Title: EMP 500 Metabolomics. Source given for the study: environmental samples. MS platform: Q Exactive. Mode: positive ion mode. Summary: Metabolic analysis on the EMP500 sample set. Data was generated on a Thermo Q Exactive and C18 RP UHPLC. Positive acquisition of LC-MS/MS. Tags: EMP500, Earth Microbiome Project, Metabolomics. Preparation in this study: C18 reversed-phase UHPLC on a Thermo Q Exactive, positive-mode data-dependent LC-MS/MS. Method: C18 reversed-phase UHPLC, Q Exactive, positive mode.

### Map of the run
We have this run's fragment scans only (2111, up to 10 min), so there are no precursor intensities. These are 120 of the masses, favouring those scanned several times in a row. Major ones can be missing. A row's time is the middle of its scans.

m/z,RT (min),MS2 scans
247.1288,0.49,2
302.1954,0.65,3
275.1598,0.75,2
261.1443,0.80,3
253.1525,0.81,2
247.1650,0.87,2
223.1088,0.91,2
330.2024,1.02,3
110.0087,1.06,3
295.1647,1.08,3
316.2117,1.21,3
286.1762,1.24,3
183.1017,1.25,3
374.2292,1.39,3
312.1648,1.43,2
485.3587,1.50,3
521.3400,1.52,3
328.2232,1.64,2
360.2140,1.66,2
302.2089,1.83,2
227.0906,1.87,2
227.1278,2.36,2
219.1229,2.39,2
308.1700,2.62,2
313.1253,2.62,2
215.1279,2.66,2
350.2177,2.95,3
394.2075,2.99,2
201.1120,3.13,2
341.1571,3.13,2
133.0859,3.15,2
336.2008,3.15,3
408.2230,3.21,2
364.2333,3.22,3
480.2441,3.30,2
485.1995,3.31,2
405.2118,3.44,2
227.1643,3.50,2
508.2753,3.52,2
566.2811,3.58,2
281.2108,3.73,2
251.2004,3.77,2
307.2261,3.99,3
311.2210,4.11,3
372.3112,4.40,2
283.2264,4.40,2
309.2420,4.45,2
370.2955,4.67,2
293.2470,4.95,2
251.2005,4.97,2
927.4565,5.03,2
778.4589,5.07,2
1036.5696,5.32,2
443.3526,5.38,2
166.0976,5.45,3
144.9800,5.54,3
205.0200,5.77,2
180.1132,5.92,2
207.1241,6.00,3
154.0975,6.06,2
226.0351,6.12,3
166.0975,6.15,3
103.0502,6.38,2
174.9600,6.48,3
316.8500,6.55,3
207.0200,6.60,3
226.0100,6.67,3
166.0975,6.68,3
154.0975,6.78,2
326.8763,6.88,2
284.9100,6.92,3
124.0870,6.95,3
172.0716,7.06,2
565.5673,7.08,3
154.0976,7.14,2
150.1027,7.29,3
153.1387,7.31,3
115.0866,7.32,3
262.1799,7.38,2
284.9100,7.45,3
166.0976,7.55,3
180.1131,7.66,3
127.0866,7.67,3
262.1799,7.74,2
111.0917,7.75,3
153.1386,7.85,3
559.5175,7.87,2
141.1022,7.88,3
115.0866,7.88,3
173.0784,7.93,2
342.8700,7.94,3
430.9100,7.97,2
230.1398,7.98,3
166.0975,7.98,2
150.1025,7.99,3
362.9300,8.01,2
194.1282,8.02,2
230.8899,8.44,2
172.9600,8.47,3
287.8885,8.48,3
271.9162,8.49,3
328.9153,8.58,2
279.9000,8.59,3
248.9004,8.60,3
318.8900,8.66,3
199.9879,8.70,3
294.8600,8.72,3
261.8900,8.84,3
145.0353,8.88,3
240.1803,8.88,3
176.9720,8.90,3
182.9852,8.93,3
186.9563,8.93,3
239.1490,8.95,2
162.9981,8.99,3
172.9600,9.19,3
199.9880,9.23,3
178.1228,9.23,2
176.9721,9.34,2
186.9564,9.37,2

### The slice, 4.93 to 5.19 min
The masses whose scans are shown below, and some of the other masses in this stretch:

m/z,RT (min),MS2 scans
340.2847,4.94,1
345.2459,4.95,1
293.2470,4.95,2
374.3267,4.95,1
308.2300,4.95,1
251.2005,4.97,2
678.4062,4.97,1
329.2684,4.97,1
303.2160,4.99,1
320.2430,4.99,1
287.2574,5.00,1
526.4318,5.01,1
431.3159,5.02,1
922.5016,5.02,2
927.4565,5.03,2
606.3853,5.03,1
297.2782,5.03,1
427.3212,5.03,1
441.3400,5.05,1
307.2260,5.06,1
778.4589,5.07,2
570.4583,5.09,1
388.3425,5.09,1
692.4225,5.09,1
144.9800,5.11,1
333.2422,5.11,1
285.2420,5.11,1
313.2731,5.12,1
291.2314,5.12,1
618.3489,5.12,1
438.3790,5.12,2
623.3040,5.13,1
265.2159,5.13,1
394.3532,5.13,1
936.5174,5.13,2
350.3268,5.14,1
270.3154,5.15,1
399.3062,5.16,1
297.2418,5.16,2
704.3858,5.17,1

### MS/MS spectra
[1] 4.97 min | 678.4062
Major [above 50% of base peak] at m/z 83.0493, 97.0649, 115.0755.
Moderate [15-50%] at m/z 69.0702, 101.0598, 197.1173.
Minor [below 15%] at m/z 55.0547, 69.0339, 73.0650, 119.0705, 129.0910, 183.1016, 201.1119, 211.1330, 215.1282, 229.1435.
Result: Ion C33H60NO13+, likely [M+NH4]+ of C33H56O13; structure open.
Peak formulas, by exact mass:
55.0547: C4H7+
69.0702: C5H9+
83.0493: C5H7O+
97.0649: C6H9O+
101.0598: C5H9O2+
115.0755: C6H11O2+
129.0910: C7H13O2+
183.1016: C10H15O3+
197.1173: C11H17O3+
201.1119: C10H17O4+
211.1330: C12H19O3+
215.1282: C11H19O4+
229.1435: C12H21O4+

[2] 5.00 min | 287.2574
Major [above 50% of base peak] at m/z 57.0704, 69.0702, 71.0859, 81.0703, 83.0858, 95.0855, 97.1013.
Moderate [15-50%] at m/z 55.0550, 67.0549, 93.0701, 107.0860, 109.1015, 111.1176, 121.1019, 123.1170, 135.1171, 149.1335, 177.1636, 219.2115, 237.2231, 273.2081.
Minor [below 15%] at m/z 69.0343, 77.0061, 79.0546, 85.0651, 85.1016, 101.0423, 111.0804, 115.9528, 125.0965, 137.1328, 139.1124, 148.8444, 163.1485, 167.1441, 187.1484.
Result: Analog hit: Methyl 12-hydroxyoctadecanoate | CCCCCCC(O)CCCCCCCCCCC(=O)OC | [M+H]+ | delta -28.0313 | -C2H4. That gives C17H34O3 ([M+H]+). Reads as C2H4 fewer (chain two carbons shorter). The link is tentative.
Peak formulas, by exact mass:
55.0550: C4H7+
57.0704: C4H9+
67.0549: C5H7+
69.0343: C4H5O+
69.0702: C5H9+
71.0859: C5H11+
79.0546: C6H7+
81.0703: C6H9+
83.0858: C6H11+
85.0651: C5H9O+
85.1016: C6H13+
93.0701: C7H9+
95.0855: C7H11+
97.1013: C7H13+
107.0860: C8H11+
109.1015: C8H13+
111.0804: C7H11O+
111.1176: C8H15+
121.1019: C9H13+
123.1170: C9H15+
125.0965: C8H13O+
135.1171: C10H15+
137.1328: C10H17+
139.1124: C9H15O+
149.1335: C11H17+
219.2115: C16H27+
237.2231: C16H29O+

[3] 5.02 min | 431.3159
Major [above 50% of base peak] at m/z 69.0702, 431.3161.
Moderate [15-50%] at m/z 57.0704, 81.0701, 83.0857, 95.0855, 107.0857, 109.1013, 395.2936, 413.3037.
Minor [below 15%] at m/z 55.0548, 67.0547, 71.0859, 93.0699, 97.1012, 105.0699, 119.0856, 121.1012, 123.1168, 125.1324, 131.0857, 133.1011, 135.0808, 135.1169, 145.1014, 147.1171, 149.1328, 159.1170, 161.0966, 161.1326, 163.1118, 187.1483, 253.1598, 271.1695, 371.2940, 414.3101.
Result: The ion is C27H43O4+.
Peak formulas, by exact mass:
55.0548: C4H7+
57.0704: C4H9+
67.0547: C5H7+
69.0702: C5H9+
71.0859: C5H11+
81.0701: C6H9+
83.0857: C6H11+
93.0699: C7H9+
95.0855: C7H11+
97.1012: C7H13+
105.0699: C8H9+
107.0857: C8H11+
109.1013: C8H13+
119.0856: C9H11+
121.1012: C9H13+
123.1168: C9H15+
125.1324: C9H17+
131.0857: C10H11+
133.1011: C10H13+
135.0808: C9H11O+
135.1169: C10H15+
145.1014: C11H13+
147.1171: C11H15+
149.1328: C11H17+
159.1170: C12H15+
161.0966: C11H13O+
161.1326: C12H17+
163.1118: C11H15O+
187.1483: C14H19+
271.1695: C18H23O2+
371.2940: C25H39O2+ loss of C2H4O2
395.2936: C27H39O2+ loss of 2 H2O
413.3037: C27H41O3+ loss of H2O
431.3161: C27H43O4+ (precursor)

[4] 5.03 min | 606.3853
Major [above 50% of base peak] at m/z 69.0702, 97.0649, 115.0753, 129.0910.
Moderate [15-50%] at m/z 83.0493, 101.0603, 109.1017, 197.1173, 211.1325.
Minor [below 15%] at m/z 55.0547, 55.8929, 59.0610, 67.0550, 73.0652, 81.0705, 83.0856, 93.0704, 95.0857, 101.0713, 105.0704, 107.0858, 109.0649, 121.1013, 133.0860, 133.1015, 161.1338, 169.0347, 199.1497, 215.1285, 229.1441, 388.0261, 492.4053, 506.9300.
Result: Ion C30H56NO11+, likely [M+NH4]+ of C30H52O11; structure open.
Peak formulas, by exact mass:
55.0547: C4H7+
67.0550: C5H7+
69.0702: C5H9+
73.0652: C4H9O+
81.0705: C6H9+
83.0493: C5H7O+
83.0856: C6H11+
93.0704: C7H9+
95.0857: C7H11+
97.0649: C6H9O+
101.0603: C5H9O2+
107.0858: C8H11+
109.1017: C8H13+
115.0753: C6H11O2+
121.1013: C9H13+
129.0910: C7H13O2+
133.0860: C6H13O3+
133.1015: C10H13+
197.1173: C11H17O3+
211.1325: C12H19O3+
215.1285: C11H19O4+
229.1441: C12H21O4+

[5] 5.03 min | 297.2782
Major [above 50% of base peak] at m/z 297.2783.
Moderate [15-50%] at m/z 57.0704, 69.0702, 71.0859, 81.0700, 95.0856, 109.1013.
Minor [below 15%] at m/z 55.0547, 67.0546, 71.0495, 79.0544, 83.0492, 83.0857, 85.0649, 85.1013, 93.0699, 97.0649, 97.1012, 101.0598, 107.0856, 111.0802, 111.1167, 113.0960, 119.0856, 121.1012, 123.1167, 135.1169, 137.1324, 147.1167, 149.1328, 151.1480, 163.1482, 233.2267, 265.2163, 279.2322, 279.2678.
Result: The ion is C19H37O2+.
Peak formulas, by exact mass:
55.0547: C4H7+
57.0704: C4H9+
67.0546: C5H7+
69.0702: C5H9+
71.0495: C4H7O+
71.0859: C5H11+
79.0544: C6H7+
81.0700: C6H9+
83.0492: C5H7O+
83.0857: C6H11+
85.0649: C5H9O+
85.1013: C6H13+
93.0699: C7H9+
95.0856: C7H11+
97.0649: C6H9O+
97.1012: C7H13+
101.0598: C5H9O2+
107.0856: C8H11+
109.1013: C8H13+
111.0802: C7H11O+
111.1167: C8H15+
113.0960: C7H13O+
119.0856: C9H11+
121.1012: C9H13+
123.1167: C9H15+
135.1169: C10H15+
137.1324: C10H17+
147.1167: C11H15+
149.1328: C11H17+
151.1480: C11H19+
163.1482: C12H19+
233.2267: C17H29+
279.2678: C19H35O+ loss of H2O
297.2783: C19H37O2+ (precursor)

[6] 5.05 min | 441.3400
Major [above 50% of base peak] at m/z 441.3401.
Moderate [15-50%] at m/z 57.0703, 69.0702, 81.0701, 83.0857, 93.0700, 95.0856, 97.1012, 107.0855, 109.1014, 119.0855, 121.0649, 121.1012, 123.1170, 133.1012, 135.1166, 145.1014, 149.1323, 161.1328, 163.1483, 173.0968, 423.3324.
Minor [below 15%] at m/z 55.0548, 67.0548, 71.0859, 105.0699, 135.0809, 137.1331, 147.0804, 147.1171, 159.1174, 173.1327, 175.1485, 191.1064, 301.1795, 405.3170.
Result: Formula candidates: C26H49O3S+, score 0.62. If C26H49O3S+: peaks explained: 423.3324 C26H47O2S+, 405.3170 C26H45OS+, 191.1064 C12H15O2+, 175.1485 C13H19+, 173.1327 C13H17+, 173.0968 C12H13O+, 163.1483 C12H19+, 161.1328 C12H17+, 159.1174 C12H15+, 149.1323 C11H17+, 147.1171 C11H15+, 147.0804 C10H11O+, 145.1014 C11H13+, 137.1331 C10H17+, 135.1166 C10H15+, 135.0809 C9H11O+, 133.1012 C10H13+, 123.1170 C9H15+, 121.1012 C9H13+, 121.0649 C8H9O+, 119.0855 C9H11+, 109.1014 C8H13+, 107.0855 C8H11+, 105.0699 C8H9+, 97.1012 C7H13+, 95.0856 C7H11+, 93.0700 C7H9+, 83.0857 C6H11+, 81.0701 C6H9+, 71.0859 C5H11+, 69.0702 C5H9+, 67.0548 C5H7+, 57.0703 C4H9+, 55.0548 C4H7+. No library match.

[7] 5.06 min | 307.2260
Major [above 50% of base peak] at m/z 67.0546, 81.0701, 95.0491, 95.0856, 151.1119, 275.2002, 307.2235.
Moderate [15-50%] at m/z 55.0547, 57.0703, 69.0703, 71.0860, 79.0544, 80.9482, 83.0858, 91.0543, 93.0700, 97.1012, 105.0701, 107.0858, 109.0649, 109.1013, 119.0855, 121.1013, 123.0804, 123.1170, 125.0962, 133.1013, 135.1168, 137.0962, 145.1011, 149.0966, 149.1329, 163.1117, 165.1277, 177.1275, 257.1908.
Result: Level 3: related to FA 18:3;O, with +C (+12.0000 Da). So [M+H]+ of C19H30O3. Treat the relationship as a lead only.
Peak formulas, by exact mass:
55.0547: C4H7+
57.0703: C4H9+
67.0546: C5H7+
69.0703: C5H9+
71.0860: C5H11+
79.0544: C6H7+
81.0701: C6H9+
83.0858: C6H11+
91.0543: C7H7+
93.0700: C7H9+
95.0491: C6H7O+
95.0856: C7H11+
97.1012: C7H13+
105.0701: C8H9+
107.0858: C8H11+
109.0649: C7H9O+
109.1013: C8H13+
119.0855: C9H11+
121.1013: C9H13+
123.0804: C8H11O+
123.1170: C9H15+
125.0962: C8H13O+
133.1013: C10H13+
135.1168: C10H15+
137.0962: C9H13O+
145.1011: C11H13+
149.0966: C10H13O+
149.1329: C11H17+
151.1119: C10H15O+
163.1117: C11H15O+
165.1277: C11H17O+
177.1275: C12H17O+
307.2235: C19H31O3+ (precursor)

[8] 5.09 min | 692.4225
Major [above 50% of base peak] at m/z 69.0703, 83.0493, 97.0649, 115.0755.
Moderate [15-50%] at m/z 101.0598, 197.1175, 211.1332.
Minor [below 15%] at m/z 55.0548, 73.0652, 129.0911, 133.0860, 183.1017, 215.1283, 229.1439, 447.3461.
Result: Ion C34H62NO13+, likely [M+NH4]+ of C34H58O13; structure open. Likely class: Carboxylic acids and derivatives.
Peak formulas, by exact mass:
55.0548: C4H7+
69.0703: C5H9+
83.0493: C5H7O+
97.0649: C6H9O+
101.0598: C5H9O2+
115.0755: C6H11O2+
129.0911: C7H13O2+
183.1017: C10H15O3+
197.1175: C11H17O3+
211.1332: C12H19O3+
215.1283: C11H19O4+
229.1439: C12H21O4+

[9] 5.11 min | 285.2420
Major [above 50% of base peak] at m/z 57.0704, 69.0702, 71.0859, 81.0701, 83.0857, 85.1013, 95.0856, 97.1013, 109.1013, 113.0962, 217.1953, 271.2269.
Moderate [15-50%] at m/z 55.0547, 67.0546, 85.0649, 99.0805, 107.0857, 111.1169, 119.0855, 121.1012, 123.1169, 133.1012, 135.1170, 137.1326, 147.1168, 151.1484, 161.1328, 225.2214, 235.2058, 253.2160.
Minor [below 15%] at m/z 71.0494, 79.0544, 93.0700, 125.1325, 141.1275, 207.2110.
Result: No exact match. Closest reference: Methyl 12-hydroxyoctadecanoate, CCCCCCC(O)CCCCCCCCCCC(=O)OC ([M+H]+ 315.2894), shifted by -30.0470 (-C2H6). That gives C17H32O3 ([M+H]+). The formula is firmer than the structure.
Peak formulas, by exact mass:
55.0547: C4H7+
57.0704: C4H9+
67.0546: C5H7+
69.0702: C5H9+
71.0494: C4H7O+
71.0859: C5H11+
79.0544: C6H7+
81.0701: C6H9+
83.0857: C6H11+
85.0649: C5H9O+
85.1013: C6H13+
93.0700: C7H9+
95.0856: C7H11+
97.1013: C7H13+
107.0857: C8H11+
109.1013: C8H13+
111.1169: C8H15+
119.0855: C9H11+
121.1012: C9H13+
123.1169: C9H15+
125.1325: C9H17+
133.1012: C10H13+
135.1170: C10H15+
137.1326: C10H17+
147.1168: C11H15+
151.1484: C11H19+
217.1953: C16H25+
235.2058: C16H27O+

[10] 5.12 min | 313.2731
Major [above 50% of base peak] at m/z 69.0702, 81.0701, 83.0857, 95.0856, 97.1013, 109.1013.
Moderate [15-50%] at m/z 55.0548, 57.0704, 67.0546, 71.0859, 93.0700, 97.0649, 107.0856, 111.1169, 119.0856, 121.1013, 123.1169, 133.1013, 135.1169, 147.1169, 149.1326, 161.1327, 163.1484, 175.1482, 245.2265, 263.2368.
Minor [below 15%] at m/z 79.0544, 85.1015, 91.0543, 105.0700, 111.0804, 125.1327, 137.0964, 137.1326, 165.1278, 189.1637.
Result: The ion is C19H37O3+. Likely class: Fatty Acyls.
Peak formulas, by exact mass:
55.0548: C4H7+
57.0704: C4H9+
67.0546: C5H7+
69.0702: C5H9+
71.0859: C5H11+
79.0544: C6H7+
81.0701: C6H9+
83.0857: C6H11+
85.1015: C6H13+
91.0543: C7H7+
93.0700: C7H9+
95.0856: C7H11+
97.0649: C6H9O+
97.1013: C7H13+
105.0700: C8H9+
107.0856: C8H11+
109.1013: C8H13+
111.0804: C7H11O+
111.1169: C8H15+
119.0856: C9H11+
121.1013: C9H13+
123.1169: C9H15+
125.1327: C9H17+
133.1013: C10H13+
135.1169: C10H15+
137.0964: C9H13O+
137.1326: C10H17+
147.1169: C11H15+
149.1326: C11H17+
161.1327: C12H17+
163.1484: C12H19+
165.1278: C11H17O+
245.2265: C18H29+
263.2368: C18H31O+

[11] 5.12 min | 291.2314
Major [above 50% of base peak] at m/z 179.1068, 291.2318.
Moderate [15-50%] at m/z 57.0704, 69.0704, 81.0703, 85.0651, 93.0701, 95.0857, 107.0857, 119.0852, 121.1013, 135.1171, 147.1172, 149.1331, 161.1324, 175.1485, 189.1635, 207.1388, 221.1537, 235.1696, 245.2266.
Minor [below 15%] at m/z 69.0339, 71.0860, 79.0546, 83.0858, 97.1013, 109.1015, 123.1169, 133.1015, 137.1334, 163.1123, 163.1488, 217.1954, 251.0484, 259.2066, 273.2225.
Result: The ion is C19H31O2+.
Peak formulas, by exact mass:
57.0704: C4H9+
69.0339: C4H5O+
69.0704: C5H9+
71.0860: C5H11+
79.0546: C6H7+
81.0703: C6H9+
83.0858: C6H11+
85.0651: C5H9O+
93.0701: C7H9+
95.0857: C7H11+
97.1013: C7H13+
107.0857: C8H11+
109.1015: C8H13+
119.0852: C9H11+
121.1013: C9H13+
123.1169: C9H15+
133.1015: C10H13+
135.1171: C10H15+
137.1334: C10H17+
147.1172: C11H15+
149.1331: C11H17+
161.1324: C12H17+
163.1123: C11H15O+
163.1488: C12H19+
175.1485: C13H19+
179.1068: C11H15O2+
189.1635: C14H21+
207.1388: C13H19O2+ loss of C6H12
217.1954: C16H25+ loss of C3H6O2
221.1537: C14H21O2+ loss of C5H10
235.1696: C15H23O2+ loss of C4H8
245.2266: C18H29+ loss of CH2O2
259.2066: C18H27O+ loss of CH4O
273.2225: C19H29O+ loss of H2O
291.2318: C19H31O2+ (precursor)

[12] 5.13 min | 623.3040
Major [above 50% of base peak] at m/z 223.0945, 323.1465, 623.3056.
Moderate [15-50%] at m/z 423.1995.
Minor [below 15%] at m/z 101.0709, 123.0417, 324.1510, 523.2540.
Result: The ion is C30H48NaO12+.
Peak formulas, by exact mass:
123.0417: C5H8NaO2+
223.0945: C10H16NaO4+
323.1465: C15H24NaO6+
623.3056: C30H48NaO12+ (precursor)

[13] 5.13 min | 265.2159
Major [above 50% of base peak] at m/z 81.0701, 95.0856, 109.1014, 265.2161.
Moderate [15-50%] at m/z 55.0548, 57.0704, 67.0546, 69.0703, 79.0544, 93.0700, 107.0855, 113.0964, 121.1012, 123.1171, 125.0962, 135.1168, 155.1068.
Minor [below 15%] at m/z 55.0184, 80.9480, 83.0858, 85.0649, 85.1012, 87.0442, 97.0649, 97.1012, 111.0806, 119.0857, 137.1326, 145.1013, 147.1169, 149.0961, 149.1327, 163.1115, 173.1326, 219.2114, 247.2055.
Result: The ion is C17H29O2+.
Peak formulas, by exact mass:
55.0184: C3H3O+
55.0548: C4H7+
57.0704: C4H9+
67.0546: C5H7+
69.0703: C5H9+
79.0544: C6H7+
81.0701: C6H9+
83.0858: C6H11+
85.0649: C5H9O+
85.1012: C6H13+
87.0442: C4H7O2+
93.0700: C7H9+
95.0856: C7H11+
97.0649: C6H9O+
97.1012: C7H13+
107.0855: C8H11+
109.1014: C8H13+
111.0806: C7H11O+
113.0964: C7H13O+
119.0857: C9H11+
121.1012: C9H13+
123.1171: C9H15+
125.0962: C8H13O+
135.1168: C10H15+
137.1326: C10H17+
145.1013: C11H13+
147.1169: C11H15+
149.0961: C10H13O+
149.1327: C11H17+
155.1068: C9H15O2+
163.1115: C11H15O+
219.2114: C16H27+ loss of CH2O2
247.2055: C17H27O+ loss of H2O
265.2161: C17H29O2+ (precursor)

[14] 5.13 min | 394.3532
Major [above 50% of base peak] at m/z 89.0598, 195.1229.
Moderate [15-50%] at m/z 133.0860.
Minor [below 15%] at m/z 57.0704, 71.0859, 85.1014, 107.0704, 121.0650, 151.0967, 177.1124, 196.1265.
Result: Ion C21H48NO5+, likely [M+NH4]+ of C21H44O5; structure open. Likely class: Organooxygen compounds.
Peak formulas, by exact mass:
57.0704: C4H9+
71.0859: C5H11+
107.0704: C4H11O3+
151.0967: C6H15O4+
195.1229: C8H19O5+
Possible structures for C21H44O5 [M+NH4]+ (probability):
2-[2-[2-(2-tridecoxyethoxy)ethoxy]ethoxy]ethanol, CCCCCCCCCCCCCOCCOCCOCCOCCO (13%)
2-[2-[2-(2-tridecan-7-yloxyethoxy)ethoxy]ethoxy]ethanol, CCCCCCC(CCCCCC)OCCOCCOCCOCCO (6%)
CCCCCCCCCCCC(C)OCCOCCOCCOCCO (in silico) (4%)
not listed (77%)

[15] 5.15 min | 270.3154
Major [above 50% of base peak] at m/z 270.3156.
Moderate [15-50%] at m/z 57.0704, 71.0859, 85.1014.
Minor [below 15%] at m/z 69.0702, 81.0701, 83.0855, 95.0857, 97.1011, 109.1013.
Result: The ion is C18H40N+. Likely class: Organonitrogen compounds.
Peak formulas, by exact mass:
57.0704: C4H9+
69.0702: C5H9+
71.0859: C5H11+
85.1014: C6H13+
97.1011: C7H13+
270.3156: C18H40N+ (precursor)

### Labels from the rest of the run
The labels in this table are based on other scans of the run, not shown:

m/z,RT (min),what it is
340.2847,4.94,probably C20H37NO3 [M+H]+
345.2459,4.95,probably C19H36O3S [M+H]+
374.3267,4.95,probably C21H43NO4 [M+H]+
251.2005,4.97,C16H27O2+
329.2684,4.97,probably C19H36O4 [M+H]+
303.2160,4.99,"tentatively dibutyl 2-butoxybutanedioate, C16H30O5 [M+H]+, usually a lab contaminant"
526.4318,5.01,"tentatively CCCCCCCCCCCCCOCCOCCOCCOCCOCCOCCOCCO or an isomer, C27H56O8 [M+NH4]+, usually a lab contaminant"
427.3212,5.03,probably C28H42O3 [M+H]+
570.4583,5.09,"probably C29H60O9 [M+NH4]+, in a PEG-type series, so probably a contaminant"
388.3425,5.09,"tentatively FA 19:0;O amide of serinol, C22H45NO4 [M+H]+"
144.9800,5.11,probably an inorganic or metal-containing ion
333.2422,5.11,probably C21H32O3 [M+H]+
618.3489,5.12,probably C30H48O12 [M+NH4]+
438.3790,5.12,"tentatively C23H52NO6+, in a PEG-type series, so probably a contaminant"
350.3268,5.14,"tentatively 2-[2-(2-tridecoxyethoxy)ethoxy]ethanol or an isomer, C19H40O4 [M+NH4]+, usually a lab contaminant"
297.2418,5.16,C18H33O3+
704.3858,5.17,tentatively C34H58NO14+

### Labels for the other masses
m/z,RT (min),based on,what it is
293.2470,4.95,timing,probably [M+H-2H2O]+ of the molecule that gives 329.2684 (C19H36O4)
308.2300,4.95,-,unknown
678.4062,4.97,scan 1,probably C33H56O13 [M+NH4]+
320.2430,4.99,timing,"probably [M+NH4]+ of the molecule that gives 303.2160 (tentatively dibutyl 2-butoxybutanedioate), usually a lab contaminant"
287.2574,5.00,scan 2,probably C17H34O3 [M+H]+
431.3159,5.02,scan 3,C27H43O4+
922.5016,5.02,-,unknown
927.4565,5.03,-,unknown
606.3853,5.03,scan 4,probably C30H52O11 [M+NH4]+
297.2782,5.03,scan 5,C19H37O2+
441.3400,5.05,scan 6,unknown
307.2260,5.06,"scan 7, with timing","probably C19H30O3 [M+H]+, though it may just be [M+Na]+ of the molecule that gives 285.2420 (C17H32O3)"
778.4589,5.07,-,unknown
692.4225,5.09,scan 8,probably C34H58O13 [M+NH4]+
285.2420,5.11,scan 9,probably C17H32O3 [M+H]+
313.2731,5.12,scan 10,C19H37O3+
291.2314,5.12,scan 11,C19H31O2+
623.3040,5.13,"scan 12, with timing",probably [M+Na]+ of the molecule that gives 618.3489 (C30H48O12)
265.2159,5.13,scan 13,C17H29O2+
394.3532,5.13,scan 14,"probably C21H44O5 [M+NH4]+, in a PEG-type series, so probably a contaminant"
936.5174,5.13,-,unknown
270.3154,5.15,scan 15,C18H40N+
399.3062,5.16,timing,"probably [M+Na]+ of the molecule that gives 394.3532 (C21H44O5), in a PEG-type series, so probably a contaminant"

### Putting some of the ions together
- At 4.97 min, 2 masses probably come from one molecule, C19H36O4: 329.2684 [M+H]+ and 293.2470 [M+H-2H2O]+.
- At 4.99 min, 2 masses probably come from one molecule, tentatively dibutyl 2-butoxybutanedioate (C16H30O5), usually a lab contaminant: 303.2160 [M+H]+ and 320.2430 [M+NH4]+.
- At 5.12 min, 2 masses probably come from one molecule, C30H48O12: 618.3489 [M+NH4]+ and 623.3040 [M+Na]+.
- At 5.13 min, 2 masses probably come from one molecule, C21H44O5, in a PEG-type series, so probably a contaminant: 394.3532 [M+NH4]+ and 399.3062 [M+Na]+.